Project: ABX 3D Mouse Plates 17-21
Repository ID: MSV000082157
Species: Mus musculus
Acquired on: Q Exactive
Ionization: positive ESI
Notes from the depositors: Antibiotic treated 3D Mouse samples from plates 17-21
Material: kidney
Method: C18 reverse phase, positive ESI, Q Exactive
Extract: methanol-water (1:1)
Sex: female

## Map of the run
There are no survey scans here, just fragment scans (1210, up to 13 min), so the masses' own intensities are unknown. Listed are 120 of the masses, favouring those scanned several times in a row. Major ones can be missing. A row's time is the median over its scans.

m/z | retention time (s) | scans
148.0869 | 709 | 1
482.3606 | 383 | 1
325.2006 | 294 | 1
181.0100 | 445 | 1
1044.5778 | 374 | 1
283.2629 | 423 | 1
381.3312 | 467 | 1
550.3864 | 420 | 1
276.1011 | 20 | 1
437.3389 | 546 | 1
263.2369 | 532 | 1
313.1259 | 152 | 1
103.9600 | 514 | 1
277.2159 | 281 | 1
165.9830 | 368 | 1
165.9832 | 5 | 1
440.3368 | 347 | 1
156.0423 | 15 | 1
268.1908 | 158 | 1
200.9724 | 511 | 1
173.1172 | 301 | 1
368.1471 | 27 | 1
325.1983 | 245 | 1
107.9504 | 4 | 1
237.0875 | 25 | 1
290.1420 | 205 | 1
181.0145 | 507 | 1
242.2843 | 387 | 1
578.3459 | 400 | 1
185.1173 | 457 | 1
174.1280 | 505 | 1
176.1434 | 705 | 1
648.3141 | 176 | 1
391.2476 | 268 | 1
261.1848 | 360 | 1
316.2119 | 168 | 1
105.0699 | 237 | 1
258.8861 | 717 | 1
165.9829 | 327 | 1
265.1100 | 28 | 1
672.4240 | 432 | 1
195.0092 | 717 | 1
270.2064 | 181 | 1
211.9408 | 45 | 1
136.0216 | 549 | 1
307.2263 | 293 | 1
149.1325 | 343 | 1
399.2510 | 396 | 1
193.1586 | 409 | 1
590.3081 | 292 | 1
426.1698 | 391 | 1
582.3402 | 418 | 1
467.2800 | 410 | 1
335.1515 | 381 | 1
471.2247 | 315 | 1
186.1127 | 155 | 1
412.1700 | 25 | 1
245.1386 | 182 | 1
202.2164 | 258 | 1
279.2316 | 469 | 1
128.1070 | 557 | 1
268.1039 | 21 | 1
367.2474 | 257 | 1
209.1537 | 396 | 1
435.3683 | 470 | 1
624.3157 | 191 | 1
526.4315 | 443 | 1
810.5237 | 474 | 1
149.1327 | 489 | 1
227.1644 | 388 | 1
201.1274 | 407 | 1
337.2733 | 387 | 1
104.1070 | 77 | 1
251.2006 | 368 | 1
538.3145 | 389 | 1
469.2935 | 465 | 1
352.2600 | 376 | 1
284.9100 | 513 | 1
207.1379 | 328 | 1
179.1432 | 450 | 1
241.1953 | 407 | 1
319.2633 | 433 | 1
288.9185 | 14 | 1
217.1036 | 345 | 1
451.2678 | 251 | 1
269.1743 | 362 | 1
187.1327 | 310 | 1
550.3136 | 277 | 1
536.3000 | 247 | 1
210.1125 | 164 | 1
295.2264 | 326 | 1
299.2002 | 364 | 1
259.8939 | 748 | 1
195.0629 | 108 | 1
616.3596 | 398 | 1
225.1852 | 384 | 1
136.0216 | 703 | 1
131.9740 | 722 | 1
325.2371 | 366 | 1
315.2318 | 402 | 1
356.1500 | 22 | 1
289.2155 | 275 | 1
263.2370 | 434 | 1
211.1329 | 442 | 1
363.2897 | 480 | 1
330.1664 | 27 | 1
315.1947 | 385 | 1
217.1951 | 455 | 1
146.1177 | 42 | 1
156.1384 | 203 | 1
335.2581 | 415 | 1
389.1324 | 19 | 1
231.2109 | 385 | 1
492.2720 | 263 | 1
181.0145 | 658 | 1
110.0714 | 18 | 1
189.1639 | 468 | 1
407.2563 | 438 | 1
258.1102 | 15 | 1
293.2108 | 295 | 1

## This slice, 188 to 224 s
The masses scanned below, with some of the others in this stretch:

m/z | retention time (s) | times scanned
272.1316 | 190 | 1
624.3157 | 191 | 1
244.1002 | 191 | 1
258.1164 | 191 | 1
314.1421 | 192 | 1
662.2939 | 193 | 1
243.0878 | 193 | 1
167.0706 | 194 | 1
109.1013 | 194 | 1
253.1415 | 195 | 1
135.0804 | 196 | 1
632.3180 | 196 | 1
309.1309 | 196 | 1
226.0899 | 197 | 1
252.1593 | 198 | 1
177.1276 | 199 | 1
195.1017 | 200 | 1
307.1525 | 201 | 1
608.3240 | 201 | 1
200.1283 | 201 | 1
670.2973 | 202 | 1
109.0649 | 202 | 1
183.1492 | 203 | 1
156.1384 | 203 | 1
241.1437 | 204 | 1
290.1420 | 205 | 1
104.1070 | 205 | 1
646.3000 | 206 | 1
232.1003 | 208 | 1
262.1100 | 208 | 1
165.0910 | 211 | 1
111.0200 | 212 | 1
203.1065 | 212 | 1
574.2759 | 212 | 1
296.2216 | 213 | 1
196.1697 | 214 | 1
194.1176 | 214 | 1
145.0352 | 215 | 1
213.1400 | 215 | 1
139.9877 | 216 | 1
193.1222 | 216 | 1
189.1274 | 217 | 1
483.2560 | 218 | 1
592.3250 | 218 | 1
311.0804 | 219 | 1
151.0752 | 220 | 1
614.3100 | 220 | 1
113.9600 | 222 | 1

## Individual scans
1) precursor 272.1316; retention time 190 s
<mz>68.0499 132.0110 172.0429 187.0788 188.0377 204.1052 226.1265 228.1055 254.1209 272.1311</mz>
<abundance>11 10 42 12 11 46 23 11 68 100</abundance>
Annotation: The ion is C13H22NO3S+. Confidence 0.91. Likely class: Carboxylic acids and derivatives.

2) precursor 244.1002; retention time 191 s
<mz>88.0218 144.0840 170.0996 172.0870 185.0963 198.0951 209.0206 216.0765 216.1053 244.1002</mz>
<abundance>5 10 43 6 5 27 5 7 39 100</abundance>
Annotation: C11H18NO3S+; most likely C11H17NO3S as [M+H]+. No structure assigned. Confidence 0.74.

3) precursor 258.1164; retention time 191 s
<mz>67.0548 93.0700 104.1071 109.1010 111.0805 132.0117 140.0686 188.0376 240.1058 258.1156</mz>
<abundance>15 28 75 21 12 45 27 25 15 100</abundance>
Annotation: Neutral losses: H2O to 240.1058. Ion formula probably C12H20NO3S+. Confidence 0.56.
Possible structures for C12H19NO3S [M+H]+ (probability):
CC(=O)N1C2CC3CCC2(CS1(=O)=O)C3(C)C (8%)
CC1CCC(O)(CN2C(=O)CSCC2=O)CC1 (4%)
CC1CCCC(O)(CN2C(=O)CSCC2=O)C1 (3%)
not listed (85%)

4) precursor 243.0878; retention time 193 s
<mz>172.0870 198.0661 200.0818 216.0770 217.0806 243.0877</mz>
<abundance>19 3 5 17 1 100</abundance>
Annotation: Putatively lumichrome (C12H10N4O2, [M+H]+): Cc1cc2nc3[nH]c(=O)[nH]c(=O)c3nc2cc1C. Class: Pteridines and derivatives.

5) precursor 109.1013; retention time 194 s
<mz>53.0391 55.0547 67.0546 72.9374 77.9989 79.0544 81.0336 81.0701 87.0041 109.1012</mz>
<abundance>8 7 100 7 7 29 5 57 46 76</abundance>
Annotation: The ion is C8H13+. Confidence 1.00.

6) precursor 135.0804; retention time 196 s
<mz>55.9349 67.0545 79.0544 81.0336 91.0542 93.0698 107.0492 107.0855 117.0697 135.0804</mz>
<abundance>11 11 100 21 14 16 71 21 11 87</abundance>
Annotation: The ion is C9H11O+. Confidence 1.00.

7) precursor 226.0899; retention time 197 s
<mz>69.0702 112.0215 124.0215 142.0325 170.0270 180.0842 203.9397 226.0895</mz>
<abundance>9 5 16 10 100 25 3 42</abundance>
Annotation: Ion formula probably C11H16NO2S+. Confidence 0.73.

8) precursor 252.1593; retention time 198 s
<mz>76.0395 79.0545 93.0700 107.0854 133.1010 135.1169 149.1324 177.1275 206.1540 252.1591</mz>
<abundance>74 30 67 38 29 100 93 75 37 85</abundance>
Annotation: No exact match. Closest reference: *N=CC(=O)O with * = one 8:1 acyl chain ([M+H]+ 198.1125), shifted by +54.0470 (+C4H6). That gives C14H21NO3 ([M+H]+). Treat the relationship as a lead only.

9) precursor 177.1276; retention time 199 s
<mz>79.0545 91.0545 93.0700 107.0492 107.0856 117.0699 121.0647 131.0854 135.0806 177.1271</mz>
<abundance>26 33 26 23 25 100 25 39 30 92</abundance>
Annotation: The ion is C12H17O+. Confidence 1.00.

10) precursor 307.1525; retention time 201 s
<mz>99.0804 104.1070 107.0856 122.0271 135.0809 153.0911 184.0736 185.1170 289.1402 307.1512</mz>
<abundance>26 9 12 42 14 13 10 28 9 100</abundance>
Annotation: Ion formula probably C15H24NaO5+. A better scan would help confirm this. Confidence 0.67.

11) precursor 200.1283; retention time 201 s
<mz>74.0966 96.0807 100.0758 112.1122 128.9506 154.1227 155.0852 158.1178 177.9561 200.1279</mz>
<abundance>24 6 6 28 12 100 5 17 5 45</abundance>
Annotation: C10H18NO3+; most likely C10H17NO3 as [M+H]+. No structure assigned. Confidence 0.96. Likely class: Carboxylic acids and derivatives.
Possible structures for C10H17NO3 [M+H]+ (probability):
CC(=O)CC(C)=NC(C(=O)O)C(C)C (in silico) (15%)
not listed (85%)

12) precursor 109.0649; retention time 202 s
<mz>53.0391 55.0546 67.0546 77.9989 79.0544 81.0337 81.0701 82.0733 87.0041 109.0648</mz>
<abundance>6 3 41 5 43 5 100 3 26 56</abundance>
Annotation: C7H9O+; most likely C7H8O as [M+H]+. No structure assigned. Confidence 0.96.
Possible structures for C7H8O [M+H]+ (probability):
2-Allylfuran, C=CCc1ccco1 (6%)
3-prop-2-enylfuran, C=CCc1ccoc1 (4%)
not listed (90%)

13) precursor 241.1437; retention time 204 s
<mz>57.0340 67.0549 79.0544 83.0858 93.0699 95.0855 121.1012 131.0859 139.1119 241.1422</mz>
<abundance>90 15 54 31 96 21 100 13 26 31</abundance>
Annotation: The ion is C13H21O4+. Confidence 0.99.

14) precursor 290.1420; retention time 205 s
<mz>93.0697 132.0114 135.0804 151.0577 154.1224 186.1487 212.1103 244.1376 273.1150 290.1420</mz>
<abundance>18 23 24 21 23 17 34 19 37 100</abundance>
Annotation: C13H24NO4S+; most likely C13H23NO4S as [M+H]+. No structure assigned. Confidence 0.98. Likely class: Carboxylic acids and derivatives.
Possible structures for C13H23NO4S [M+H]+ (probability):
COC(=O)CCCCCCCC1NC(C(=O)O)CS1 (in silico) (19%)
not listed (81%)

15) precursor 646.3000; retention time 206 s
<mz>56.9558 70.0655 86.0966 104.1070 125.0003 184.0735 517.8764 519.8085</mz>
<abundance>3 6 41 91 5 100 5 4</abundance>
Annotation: By mass alone: 104.1070 C5H14NO+, 86.0966 C5H12N+, 70.0655 C4H8N+. Commonly read as 104.1070 (choline), though other structures fit. Formula candidates: C37H44NO9+ 0.17.

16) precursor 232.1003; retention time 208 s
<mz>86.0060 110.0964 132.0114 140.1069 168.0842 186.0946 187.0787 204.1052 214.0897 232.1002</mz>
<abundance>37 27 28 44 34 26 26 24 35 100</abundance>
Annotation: Ion formula probably C10H18NO3S+. Confidence 0.66.
Possible structures for C10H17NO3S [M+H]+ (probability):
CCCCCC(=O)C1NC(C(=O)O)CS1 (in silico) (17%)
not listed (83%)

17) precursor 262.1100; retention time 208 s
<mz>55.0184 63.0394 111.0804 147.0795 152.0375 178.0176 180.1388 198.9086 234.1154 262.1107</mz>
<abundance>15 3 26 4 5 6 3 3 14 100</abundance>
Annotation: Neutral losses: CO to 234.1154. By mass alone: 111.0804 C7H11O+, 55.0184 C3H3O+. Formula candidates: C11H20NO4S+ 0.37.

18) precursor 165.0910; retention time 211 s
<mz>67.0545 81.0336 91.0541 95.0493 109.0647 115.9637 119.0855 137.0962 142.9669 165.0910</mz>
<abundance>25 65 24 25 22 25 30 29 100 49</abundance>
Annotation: Neutral losses: CO to 137.0962, CH2O2 to 119.0855. The ion is C10H13O2+. Confidence 1.00.

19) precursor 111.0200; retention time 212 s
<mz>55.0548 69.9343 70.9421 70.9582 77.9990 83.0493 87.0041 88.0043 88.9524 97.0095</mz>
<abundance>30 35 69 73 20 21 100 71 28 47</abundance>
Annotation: No confident match or formula.

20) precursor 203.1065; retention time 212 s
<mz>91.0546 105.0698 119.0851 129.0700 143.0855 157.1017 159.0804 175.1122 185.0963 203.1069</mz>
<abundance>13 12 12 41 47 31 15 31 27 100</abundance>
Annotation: The ion is C13H15O2+. Confidence 1.00.

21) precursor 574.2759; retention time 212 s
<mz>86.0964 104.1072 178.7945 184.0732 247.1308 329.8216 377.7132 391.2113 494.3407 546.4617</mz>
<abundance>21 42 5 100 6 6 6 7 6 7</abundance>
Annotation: By mass alone: 104.1072 C5H14NO+, 86.0964 C5H12N+. Commonly read as 104.1072 (choline), though other structures fit. Formula candidates: C29H40N3O9+ 0.12.

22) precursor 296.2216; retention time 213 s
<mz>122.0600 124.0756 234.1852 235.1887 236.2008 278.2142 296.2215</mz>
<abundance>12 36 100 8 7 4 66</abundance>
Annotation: Ion formula probably C17H30NO3+. Confidence 0.83.

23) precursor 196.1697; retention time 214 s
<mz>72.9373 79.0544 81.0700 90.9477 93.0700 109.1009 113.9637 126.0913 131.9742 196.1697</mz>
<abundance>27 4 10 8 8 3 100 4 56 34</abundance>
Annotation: Ion formula probably C12H22NO+. Some main peaks are unassigned, so the spectrum may be mixed.

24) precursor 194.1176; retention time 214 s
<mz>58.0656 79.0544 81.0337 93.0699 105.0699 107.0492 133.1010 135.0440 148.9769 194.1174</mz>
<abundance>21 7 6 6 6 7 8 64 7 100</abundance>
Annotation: The ion is C11H16NO2+. Confidence 1.00.

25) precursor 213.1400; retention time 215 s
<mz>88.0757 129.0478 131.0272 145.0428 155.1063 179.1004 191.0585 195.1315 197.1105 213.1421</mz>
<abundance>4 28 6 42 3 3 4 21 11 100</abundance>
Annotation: Unknown.

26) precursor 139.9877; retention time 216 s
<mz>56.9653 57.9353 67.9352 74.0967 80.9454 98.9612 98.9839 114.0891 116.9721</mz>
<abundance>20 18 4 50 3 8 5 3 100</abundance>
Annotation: Reads as inorganic or metal-containing ion. Confidence 0.80.

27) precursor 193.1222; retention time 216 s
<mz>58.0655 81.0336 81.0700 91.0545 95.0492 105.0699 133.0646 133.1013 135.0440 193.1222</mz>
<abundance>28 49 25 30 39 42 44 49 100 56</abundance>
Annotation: The ion is C12H17O2+. Confidence 0.98.
Possible structures for C12H18O3 [M+H-H2O]+ (probability):
2-furan-octanoic acid, O=C(O)CCCCCCCc1ccco1 (46%)
Jasmonic acid, CCC=CCC1C(=O)CCC1CC(=O)O (5%)
not listed (49%)

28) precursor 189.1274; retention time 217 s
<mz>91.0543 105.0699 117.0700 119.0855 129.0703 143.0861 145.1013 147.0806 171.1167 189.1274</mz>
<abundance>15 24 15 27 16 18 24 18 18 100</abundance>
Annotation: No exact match. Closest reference: Dihydrojasmonic Acid, CCCCCC1C(=O)CCC1CC(=O)O ([M+H-2H2O]+ 177.1274), shifted by +12.0000 (+C). Ion formula C13H17O+. The scaffold is a hypothesis.

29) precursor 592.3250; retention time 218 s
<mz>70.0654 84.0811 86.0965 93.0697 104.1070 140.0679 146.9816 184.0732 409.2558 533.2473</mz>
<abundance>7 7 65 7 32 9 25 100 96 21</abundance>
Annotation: Ion formula probably C26H52NNaO10P+. A better scan would help confirm this. Confidence 0.51.

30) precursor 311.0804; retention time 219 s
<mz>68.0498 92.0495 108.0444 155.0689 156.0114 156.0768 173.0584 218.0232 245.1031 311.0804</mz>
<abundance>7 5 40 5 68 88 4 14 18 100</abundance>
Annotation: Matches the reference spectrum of Sulfadimethoxine. Formula C12H14N4O4S, ion [M+H]+, structure COc1cc(NS(=O)(=O)c2ccc(N)cc2)nc(OC)n1. Class: Benzene and substituted derivatives.

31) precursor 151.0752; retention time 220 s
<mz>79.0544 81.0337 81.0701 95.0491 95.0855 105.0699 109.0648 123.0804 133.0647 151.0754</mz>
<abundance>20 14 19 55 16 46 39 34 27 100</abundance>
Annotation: The ion is C9H11O2+. Confidence 1.00.

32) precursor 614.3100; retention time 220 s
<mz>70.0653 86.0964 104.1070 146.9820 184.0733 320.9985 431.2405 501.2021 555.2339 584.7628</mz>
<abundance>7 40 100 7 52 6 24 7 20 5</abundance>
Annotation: Ion formula probably C30H49NO10P+. Confidence 0.90. Likely class: Glycerophospholipids.

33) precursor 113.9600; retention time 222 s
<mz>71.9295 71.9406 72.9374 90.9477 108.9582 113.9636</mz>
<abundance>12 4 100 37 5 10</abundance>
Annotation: Reads as inorganic or metal-containing ion. Confidence 0.80.

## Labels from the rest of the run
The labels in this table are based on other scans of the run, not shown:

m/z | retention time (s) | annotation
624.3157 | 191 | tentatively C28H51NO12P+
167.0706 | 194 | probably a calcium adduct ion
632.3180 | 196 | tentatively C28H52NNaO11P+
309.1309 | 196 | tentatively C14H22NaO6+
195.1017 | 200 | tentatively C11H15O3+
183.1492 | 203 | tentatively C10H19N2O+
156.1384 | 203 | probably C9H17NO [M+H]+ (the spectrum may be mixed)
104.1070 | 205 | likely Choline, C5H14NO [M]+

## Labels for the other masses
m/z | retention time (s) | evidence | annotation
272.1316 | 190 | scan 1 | C13H22NO3S+
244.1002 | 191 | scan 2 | probably C11H17NO3S [M+H]+
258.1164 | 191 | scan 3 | tentatively C12H20NO3S+
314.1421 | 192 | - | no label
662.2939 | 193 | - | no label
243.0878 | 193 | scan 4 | putatively lumichrome, C12H10N4O2 [M+H]+
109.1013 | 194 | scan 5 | C8H13+
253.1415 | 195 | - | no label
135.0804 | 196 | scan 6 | C9H11O+
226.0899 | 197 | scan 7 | tentatively C11H16NO2S+
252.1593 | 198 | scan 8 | probably C14H21NO3 [M+H]+
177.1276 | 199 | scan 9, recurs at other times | C12H17O+ (perhaps background, or a peak's tail)
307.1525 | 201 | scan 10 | tentatively C15H24NaO5+
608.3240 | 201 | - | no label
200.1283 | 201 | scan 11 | probably C10H17NO3 [M+H]+
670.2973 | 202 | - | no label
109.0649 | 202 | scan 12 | probably C7H8O [M+H]+
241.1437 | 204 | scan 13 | C13H21O4+
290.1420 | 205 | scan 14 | probably C13H23NO4S [M+H]+
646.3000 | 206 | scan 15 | no label
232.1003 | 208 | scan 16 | tentatively C10H18NO3S+
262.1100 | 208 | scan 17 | no label
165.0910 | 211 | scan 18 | C10H13O2+
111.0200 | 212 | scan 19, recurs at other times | no label (perhaps background, or a peak's tail)
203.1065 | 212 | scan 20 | C13H15O2+
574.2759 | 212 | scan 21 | no label
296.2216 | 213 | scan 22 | tentatively C17H30NO3+
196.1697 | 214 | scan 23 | tentatively C12H22NO+ (the spectrum may be mixed)
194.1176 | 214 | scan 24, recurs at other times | C11H16NO2+ (perhaps background, or a peak's tail)
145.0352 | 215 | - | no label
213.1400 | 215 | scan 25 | no label
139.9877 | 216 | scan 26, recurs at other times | probably an inorganic or metal-containing ion (perhaps background, or a peak's tail)
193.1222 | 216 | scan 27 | C12H17O2+
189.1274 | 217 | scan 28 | C13H17O+
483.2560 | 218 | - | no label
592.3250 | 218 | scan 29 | tentatively C26H52NNaO10P+
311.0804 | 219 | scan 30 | putatively Sulfadimethoxine, C12H14N4O4S [M+H]+, often an added standard
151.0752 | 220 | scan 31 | C9H11O2+
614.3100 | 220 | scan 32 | tentatively C30H49NO10P+
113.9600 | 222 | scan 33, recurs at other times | probably an inorganic or metal-containing ion (perhaps background, or a peak's tail)